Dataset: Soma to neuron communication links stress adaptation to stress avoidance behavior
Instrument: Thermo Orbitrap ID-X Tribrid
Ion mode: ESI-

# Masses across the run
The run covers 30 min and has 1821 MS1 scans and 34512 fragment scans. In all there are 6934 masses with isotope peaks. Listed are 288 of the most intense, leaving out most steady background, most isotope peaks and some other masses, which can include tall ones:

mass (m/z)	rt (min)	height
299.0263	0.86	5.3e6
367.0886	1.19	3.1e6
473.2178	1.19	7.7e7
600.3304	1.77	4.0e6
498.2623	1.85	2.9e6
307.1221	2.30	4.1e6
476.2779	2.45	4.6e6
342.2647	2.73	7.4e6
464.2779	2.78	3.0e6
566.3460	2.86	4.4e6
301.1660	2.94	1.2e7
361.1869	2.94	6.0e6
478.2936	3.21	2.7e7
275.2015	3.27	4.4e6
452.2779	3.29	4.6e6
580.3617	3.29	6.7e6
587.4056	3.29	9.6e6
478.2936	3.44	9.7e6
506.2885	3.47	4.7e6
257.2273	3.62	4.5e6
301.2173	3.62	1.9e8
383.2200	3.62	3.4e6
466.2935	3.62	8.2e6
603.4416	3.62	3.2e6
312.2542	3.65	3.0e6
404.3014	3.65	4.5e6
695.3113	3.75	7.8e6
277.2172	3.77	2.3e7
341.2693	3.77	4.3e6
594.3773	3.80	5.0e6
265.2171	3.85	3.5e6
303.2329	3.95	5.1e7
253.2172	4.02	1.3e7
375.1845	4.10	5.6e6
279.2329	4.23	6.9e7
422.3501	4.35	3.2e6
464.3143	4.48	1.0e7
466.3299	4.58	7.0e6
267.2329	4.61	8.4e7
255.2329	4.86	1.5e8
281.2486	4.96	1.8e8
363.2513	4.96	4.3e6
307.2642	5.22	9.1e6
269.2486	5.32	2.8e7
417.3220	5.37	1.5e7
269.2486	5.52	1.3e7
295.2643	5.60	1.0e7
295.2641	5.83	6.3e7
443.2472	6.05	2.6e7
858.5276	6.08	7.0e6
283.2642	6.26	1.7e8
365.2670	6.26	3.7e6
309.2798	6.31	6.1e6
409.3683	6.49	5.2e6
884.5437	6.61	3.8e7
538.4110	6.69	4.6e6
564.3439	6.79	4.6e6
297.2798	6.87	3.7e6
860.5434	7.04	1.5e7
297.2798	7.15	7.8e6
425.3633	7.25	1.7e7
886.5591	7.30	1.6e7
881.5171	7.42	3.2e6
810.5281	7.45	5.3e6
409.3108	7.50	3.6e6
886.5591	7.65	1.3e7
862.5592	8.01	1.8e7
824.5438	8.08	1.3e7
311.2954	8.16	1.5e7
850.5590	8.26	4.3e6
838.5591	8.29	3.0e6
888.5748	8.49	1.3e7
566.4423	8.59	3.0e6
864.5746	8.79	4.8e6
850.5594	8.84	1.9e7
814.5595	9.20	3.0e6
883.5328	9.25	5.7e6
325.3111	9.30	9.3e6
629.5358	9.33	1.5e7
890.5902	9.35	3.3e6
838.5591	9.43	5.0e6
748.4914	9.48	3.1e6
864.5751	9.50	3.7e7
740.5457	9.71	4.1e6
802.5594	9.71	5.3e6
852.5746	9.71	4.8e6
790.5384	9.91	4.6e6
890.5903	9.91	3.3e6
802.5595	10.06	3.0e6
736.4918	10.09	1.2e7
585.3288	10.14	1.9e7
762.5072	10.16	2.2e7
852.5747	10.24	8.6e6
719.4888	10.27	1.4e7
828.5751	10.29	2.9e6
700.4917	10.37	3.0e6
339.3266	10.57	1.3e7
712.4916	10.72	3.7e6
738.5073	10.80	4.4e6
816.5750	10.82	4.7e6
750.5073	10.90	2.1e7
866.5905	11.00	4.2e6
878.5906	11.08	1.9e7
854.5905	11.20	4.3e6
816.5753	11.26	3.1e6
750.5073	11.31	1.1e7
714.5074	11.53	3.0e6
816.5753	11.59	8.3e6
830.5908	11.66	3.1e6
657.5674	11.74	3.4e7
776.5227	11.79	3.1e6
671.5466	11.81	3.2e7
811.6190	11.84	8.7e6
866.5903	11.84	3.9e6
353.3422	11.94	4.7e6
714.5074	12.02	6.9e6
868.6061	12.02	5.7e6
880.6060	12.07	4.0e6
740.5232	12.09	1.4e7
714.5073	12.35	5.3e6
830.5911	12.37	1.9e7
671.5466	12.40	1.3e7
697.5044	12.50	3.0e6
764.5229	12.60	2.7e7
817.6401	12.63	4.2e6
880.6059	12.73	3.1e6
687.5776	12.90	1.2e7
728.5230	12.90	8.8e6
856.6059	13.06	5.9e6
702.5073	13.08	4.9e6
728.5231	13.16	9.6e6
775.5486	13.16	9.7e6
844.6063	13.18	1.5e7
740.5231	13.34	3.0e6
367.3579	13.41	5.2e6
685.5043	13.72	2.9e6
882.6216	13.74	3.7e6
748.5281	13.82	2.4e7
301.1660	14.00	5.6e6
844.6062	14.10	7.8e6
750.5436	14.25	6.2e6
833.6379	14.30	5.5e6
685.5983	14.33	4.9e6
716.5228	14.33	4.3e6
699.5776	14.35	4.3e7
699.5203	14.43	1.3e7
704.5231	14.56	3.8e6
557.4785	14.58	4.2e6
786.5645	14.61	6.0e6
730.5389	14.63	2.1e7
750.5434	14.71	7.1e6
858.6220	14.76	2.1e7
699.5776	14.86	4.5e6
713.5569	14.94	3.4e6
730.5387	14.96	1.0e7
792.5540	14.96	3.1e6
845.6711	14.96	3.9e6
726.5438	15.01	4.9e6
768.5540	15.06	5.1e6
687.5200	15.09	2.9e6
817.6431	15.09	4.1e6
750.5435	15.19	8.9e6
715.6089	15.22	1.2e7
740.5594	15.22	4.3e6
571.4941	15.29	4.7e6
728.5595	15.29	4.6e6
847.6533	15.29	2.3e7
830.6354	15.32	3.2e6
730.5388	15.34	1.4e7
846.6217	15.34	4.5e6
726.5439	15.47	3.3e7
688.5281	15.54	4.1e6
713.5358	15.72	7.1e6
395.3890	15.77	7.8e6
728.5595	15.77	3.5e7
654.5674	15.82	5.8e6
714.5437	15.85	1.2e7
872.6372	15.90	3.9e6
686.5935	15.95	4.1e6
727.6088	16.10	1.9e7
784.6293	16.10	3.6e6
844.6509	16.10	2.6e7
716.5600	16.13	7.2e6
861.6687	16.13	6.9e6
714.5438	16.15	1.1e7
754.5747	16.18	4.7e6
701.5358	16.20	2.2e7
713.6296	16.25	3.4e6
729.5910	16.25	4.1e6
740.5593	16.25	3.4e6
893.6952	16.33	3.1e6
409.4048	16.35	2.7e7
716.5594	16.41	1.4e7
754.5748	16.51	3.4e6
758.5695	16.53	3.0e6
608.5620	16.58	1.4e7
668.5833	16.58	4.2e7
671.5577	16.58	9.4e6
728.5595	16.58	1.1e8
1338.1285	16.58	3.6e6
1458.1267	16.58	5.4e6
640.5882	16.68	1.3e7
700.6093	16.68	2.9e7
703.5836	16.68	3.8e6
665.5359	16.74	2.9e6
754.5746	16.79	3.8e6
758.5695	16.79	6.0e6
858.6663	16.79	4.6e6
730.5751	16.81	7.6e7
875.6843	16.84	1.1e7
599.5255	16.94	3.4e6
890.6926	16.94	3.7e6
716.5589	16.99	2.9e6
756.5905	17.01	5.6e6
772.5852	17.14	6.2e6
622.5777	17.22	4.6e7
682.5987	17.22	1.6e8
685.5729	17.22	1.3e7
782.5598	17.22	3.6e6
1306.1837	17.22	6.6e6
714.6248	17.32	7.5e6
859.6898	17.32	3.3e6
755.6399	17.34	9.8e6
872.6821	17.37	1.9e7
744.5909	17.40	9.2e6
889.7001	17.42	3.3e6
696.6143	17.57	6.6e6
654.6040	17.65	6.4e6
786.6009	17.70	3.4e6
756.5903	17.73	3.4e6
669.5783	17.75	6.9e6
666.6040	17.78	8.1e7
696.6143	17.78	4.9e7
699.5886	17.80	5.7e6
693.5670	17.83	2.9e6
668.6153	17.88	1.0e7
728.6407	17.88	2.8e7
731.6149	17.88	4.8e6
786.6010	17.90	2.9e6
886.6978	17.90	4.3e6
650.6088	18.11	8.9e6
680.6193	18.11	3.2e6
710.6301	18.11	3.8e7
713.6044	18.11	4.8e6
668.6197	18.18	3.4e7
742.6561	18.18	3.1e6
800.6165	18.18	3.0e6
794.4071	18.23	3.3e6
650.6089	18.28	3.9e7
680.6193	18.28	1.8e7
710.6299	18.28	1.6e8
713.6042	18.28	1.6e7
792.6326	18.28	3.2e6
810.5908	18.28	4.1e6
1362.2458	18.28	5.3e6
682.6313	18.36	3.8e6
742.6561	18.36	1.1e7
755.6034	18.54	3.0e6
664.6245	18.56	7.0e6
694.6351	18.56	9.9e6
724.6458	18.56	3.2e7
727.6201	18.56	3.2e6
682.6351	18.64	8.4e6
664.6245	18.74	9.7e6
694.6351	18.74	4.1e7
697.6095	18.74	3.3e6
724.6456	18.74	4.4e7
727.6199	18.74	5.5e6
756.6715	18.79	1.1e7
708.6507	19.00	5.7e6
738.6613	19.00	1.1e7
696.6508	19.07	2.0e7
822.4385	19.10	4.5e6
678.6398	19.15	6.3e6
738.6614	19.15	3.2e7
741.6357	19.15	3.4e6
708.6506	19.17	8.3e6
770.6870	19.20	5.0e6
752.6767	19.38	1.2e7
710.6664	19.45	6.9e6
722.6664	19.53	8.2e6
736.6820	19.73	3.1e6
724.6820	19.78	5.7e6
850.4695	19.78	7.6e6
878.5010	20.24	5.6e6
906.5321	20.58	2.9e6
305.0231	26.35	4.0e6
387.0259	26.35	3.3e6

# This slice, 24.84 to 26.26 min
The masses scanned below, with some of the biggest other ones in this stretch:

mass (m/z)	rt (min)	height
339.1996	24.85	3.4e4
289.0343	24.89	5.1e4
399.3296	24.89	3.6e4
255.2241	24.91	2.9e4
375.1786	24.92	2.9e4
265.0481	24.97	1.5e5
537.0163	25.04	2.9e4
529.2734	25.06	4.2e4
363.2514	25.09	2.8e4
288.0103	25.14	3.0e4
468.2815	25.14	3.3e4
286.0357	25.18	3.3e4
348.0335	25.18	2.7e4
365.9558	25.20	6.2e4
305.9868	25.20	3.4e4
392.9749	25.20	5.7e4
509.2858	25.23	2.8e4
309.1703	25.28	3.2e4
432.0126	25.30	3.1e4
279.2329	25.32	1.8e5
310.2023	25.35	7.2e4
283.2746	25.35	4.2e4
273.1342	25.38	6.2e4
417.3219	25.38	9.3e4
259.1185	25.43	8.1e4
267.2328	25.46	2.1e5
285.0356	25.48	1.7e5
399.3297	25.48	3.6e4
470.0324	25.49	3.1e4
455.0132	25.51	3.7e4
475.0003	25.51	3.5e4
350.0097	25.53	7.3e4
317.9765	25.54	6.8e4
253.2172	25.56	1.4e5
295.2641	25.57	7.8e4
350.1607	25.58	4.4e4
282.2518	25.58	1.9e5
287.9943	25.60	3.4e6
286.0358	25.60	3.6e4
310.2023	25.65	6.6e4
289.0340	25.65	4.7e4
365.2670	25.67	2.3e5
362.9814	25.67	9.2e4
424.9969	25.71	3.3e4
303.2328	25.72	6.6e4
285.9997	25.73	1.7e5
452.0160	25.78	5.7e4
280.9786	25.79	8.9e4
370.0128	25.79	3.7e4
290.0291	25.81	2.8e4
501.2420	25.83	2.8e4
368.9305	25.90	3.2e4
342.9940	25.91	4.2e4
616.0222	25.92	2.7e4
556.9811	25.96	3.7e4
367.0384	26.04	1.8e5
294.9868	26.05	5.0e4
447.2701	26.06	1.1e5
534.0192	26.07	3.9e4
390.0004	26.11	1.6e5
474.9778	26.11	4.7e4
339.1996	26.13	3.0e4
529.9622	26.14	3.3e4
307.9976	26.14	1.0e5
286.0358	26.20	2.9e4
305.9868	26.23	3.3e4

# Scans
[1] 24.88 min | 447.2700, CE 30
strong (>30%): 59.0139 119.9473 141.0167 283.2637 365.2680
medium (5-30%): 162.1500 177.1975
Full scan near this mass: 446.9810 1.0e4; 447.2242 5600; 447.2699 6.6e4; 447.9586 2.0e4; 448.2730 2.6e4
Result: No confident formula. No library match.

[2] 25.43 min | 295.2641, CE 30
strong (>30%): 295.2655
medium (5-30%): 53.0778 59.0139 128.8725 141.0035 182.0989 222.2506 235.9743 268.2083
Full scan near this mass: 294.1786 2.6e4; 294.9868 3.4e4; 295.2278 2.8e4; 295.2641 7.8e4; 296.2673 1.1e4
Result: Tentative composition C19H35O2-. A better scan would help confirm this. The spectrum may be mixed.

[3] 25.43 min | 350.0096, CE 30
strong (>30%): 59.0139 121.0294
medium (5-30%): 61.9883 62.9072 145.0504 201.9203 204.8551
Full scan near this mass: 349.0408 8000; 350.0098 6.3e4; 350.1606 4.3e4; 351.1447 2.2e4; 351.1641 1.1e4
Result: No confident formula. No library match.

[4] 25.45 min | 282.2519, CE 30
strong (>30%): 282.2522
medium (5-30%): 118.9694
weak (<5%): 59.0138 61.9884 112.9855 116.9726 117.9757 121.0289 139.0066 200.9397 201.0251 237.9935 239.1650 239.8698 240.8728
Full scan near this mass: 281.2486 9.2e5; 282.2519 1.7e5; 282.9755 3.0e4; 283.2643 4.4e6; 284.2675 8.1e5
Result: Tentative composition C18H33O2-. What was isolated is the M+1 isotope of that ion.

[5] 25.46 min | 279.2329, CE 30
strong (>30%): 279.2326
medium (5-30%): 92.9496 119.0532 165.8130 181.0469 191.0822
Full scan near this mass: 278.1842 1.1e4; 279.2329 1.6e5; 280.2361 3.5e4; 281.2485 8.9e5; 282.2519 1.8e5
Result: Tentative composition C18H31O2-. A better scan would help confirm this.

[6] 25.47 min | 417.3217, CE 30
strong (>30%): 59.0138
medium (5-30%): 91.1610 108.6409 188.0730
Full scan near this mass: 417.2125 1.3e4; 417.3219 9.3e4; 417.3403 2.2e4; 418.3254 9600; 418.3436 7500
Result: Composition C23H45O6-; not identified further. A better scan would help confirm this.
Peak assignments: 59.0138 C2H3O2-

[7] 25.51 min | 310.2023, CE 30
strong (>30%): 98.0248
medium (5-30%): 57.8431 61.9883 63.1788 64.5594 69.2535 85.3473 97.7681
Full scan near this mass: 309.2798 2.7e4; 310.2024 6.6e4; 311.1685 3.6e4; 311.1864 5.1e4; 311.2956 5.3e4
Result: Tentative composition C17H28NO4-. A better scan would help confirm this. Some main peaks are unassigned, so the spectrum may be mixed.

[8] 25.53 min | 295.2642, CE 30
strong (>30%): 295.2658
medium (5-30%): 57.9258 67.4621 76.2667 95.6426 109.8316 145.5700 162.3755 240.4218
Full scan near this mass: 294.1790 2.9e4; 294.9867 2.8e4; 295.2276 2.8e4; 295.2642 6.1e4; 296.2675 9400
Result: Tentative composition C19H35O2-. A better scan would help confirm this.

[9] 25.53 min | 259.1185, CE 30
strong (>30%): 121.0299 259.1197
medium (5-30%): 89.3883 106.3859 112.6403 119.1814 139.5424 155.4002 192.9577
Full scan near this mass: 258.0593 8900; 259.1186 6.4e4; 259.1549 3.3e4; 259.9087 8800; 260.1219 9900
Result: Composition C12H19O6-; not identified further. A better scan would help confirm this. Some main peaks are unassigned, so the spectrum may be mixed.

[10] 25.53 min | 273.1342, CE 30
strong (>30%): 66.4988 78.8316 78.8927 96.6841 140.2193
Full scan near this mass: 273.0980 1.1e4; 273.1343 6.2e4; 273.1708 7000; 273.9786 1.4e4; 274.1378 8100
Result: Tentative composition C13H21O6-. A better scan would help confirm this. Some main peaks are unassigned, so the spectrum may be mixed.

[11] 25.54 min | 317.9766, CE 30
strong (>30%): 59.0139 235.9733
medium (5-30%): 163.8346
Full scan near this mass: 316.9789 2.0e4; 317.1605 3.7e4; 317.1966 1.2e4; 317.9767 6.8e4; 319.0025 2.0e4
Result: Reads as salt cluster ion (C6H11NO8PNaK-). A better scan would help confirm this.

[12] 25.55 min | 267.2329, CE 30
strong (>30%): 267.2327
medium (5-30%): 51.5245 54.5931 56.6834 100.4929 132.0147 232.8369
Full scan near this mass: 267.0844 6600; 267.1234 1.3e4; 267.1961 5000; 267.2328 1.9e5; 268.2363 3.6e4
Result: Tentative composition C17H31O2-. A better scan would help confirm this.

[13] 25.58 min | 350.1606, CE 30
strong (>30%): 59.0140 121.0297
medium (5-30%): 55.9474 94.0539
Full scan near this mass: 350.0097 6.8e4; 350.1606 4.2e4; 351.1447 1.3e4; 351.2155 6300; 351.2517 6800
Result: Composition C18H24NO6-; not identified further. A better scan would help confirm this. The spectrum may be mixed.
Peak assignments: 121.0297 C7H5O2- | 59.0140 C2H3O2-

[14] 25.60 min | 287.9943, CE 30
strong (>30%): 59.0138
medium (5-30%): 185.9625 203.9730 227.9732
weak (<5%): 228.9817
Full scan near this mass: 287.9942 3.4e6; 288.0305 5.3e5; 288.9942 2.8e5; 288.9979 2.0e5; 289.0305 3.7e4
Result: Mass differences fit C2H4O2 to 227.9732. Ranked ion formulas (unconfirmed): C6H11NO8PS- 0.54. The first would be C6H12NO8PS as [M-H]-. If C6H11NO8PS-: assigned ions: 227.9732 C4H7NO6PS-, 203.9730 C2H7NO6PS-, 185.9625 C2H5NO5PS-, 59.0138 C2H3O2-. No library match.

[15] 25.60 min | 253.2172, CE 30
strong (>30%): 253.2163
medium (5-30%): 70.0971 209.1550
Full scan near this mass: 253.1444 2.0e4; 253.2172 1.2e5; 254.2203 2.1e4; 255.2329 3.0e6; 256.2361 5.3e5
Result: Tentative composition C16H29O2-. A better scan would help confirm this.
Peak assignments: 253.2163 precursor | 209.1550 C13H21O2-

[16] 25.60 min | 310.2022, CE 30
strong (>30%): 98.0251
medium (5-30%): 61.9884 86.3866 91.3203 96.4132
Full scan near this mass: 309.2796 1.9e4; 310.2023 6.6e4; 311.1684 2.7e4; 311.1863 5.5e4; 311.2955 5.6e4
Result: Tentative composition C17H28NO4-. A better scan would help confirm this.
Peak assignments: 98.0251 C4H4NO2-

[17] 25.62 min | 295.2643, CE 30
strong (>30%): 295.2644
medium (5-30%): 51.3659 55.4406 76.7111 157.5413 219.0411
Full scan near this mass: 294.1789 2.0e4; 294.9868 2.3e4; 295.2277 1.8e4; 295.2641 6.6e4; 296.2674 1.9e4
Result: Tentative composition C19H35O2-. A better scan would help confirm this.

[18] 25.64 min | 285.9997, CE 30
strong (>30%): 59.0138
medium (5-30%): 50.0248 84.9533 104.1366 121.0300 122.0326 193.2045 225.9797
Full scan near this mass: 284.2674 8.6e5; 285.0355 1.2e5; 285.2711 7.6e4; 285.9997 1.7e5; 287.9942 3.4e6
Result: Mass differences fit C2H4O2 to 225.9797. Ranked ion formulas (unconfirmed): C6H10ClN3O6P- 0.11. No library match.

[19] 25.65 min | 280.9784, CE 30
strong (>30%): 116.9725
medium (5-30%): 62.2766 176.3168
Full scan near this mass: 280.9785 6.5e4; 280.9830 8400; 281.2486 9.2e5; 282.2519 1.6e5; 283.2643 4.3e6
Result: Reads as salt cluster ion (C6H9O6ClNa3-). A better scan would help confirm this. The spectrum may be mixed.

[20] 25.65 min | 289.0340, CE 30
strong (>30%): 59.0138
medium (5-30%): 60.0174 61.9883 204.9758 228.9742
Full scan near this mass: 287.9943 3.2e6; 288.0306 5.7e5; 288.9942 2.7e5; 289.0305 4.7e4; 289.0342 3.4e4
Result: No confident formula. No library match. The spectrum may be mixed.

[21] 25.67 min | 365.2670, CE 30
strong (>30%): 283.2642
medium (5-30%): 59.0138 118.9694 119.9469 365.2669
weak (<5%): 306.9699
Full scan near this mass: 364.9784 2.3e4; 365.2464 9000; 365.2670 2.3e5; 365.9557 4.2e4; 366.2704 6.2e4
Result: Tentative composition C20H38NaO4-. This ion alone may not settle the call.
Peak assignments: 365.2669 precursor | 283.2642 C18H35O2- | 59.0138 C2H3O2-

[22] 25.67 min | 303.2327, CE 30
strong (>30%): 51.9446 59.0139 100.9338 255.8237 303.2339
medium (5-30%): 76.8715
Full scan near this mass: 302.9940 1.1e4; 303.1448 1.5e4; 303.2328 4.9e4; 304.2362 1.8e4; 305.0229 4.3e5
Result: Tentative composition C20H31O2-. The spectrum may be mixed.

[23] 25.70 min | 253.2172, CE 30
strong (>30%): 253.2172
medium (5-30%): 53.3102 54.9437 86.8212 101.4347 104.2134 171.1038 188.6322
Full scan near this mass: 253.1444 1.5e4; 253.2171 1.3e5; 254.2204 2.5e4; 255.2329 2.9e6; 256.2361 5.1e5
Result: Tentative composition C16H29O2-. A better scan would help confirm this.

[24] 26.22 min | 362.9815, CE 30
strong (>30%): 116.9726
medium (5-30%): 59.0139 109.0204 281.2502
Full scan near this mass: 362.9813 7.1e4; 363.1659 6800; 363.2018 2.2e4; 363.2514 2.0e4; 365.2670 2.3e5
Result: Reads as salt cluster ion (C8H12O8ClNa4-).

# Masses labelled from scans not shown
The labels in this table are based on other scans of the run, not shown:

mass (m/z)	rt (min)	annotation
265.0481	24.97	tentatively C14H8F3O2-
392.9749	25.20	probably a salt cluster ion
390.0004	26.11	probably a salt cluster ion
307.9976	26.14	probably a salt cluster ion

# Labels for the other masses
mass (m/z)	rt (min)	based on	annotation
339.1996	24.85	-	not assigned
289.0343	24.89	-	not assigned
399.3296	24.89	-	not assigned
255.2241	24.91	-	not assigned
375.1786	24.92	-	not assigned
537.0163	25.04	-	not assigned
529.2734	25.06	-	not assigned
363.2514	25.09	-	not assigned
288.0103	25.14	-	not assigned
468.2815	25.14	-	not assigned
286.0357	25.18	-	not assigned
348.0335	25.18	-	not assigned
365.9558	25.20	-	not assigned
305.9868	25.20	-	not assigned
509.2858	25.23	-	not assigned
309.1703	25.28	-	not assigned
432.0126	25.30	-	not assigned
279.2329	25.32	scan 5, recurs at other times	tentatively C18H31O2- (perhaps background, or a peak's tail)
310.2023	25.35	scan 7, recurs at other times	tentatively C17H28NO4- (the spectrum may be mixed) (perhaps background, or a peak's tail)
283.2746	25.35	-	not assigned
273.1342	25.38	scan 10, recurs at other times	tentatively C13H21O6- (the spectrum may be mixed) (perhaps background, or a peak's tail)
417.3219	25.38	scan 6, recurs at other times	probably C23H45O6- (perhaps background, or a peak's tail)
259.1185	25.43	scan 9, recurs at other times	probably C12H19O6- (the spectrum may be mixed) (perhaps background, or a peak's tail)
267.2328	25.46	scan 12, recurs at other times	tentatively C17H31O2- (perhaps background, or a peak's tail)
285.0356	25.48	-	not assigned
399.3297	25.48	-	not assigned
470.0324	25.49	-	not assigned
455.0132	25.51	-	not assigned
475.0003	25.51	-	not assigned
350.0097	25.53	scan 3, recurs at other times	not assigned (perhaps background, or a peak's tail)
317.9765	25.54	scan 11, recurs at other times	probably a salt cluster ion (perhaps background, or a peak's tail)
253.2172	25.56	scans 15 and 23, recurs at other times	tentatively C16H29O2- (perhaps background, or a peak's tail)
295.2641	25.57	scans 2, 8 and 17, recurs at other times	tentatively C19H35O2- (the spectrum may be mixed) (perhaps background, or a peak's tail)
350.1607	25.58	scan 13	probably C18H24NO6- (the spectrum may be mixed)
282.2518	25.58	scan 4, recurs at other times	perhaps an isotope peak of C18H33O2- (perhaps background, or a peak's tail)
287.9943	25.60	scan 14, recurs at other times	not assigned (perhaps background, or a peak's tail)
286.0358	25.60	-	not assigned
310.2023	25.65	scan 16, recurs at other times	tentatively C17H28NO4- (perhaps background, or a peak's tail)
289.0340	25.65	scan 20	not assigned
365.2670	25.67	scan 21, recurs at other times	tentatively C20H38NaO4- (perhaps background, or a peak's tail)
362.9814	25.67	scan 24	probably a salt cluster ion
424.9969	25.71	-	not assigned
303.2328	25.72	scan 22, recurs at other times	tentatively C20H31O2- (the spectrum may be mixed) (perhaps background, or a peak's tail)
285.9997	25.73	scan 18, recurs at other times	not assigned (perhaps background, or a peak's tail)
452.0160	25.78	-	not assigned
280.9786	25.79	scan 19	probably a salt cluster ion
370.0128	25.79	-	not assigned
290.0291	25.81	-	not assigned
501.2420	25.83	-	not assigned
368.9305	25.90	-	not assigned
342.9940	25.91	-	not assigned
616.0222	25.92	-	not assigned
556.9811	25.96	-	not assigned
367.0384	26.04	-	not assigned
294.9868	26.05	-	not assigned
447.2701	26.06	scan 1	not assigned
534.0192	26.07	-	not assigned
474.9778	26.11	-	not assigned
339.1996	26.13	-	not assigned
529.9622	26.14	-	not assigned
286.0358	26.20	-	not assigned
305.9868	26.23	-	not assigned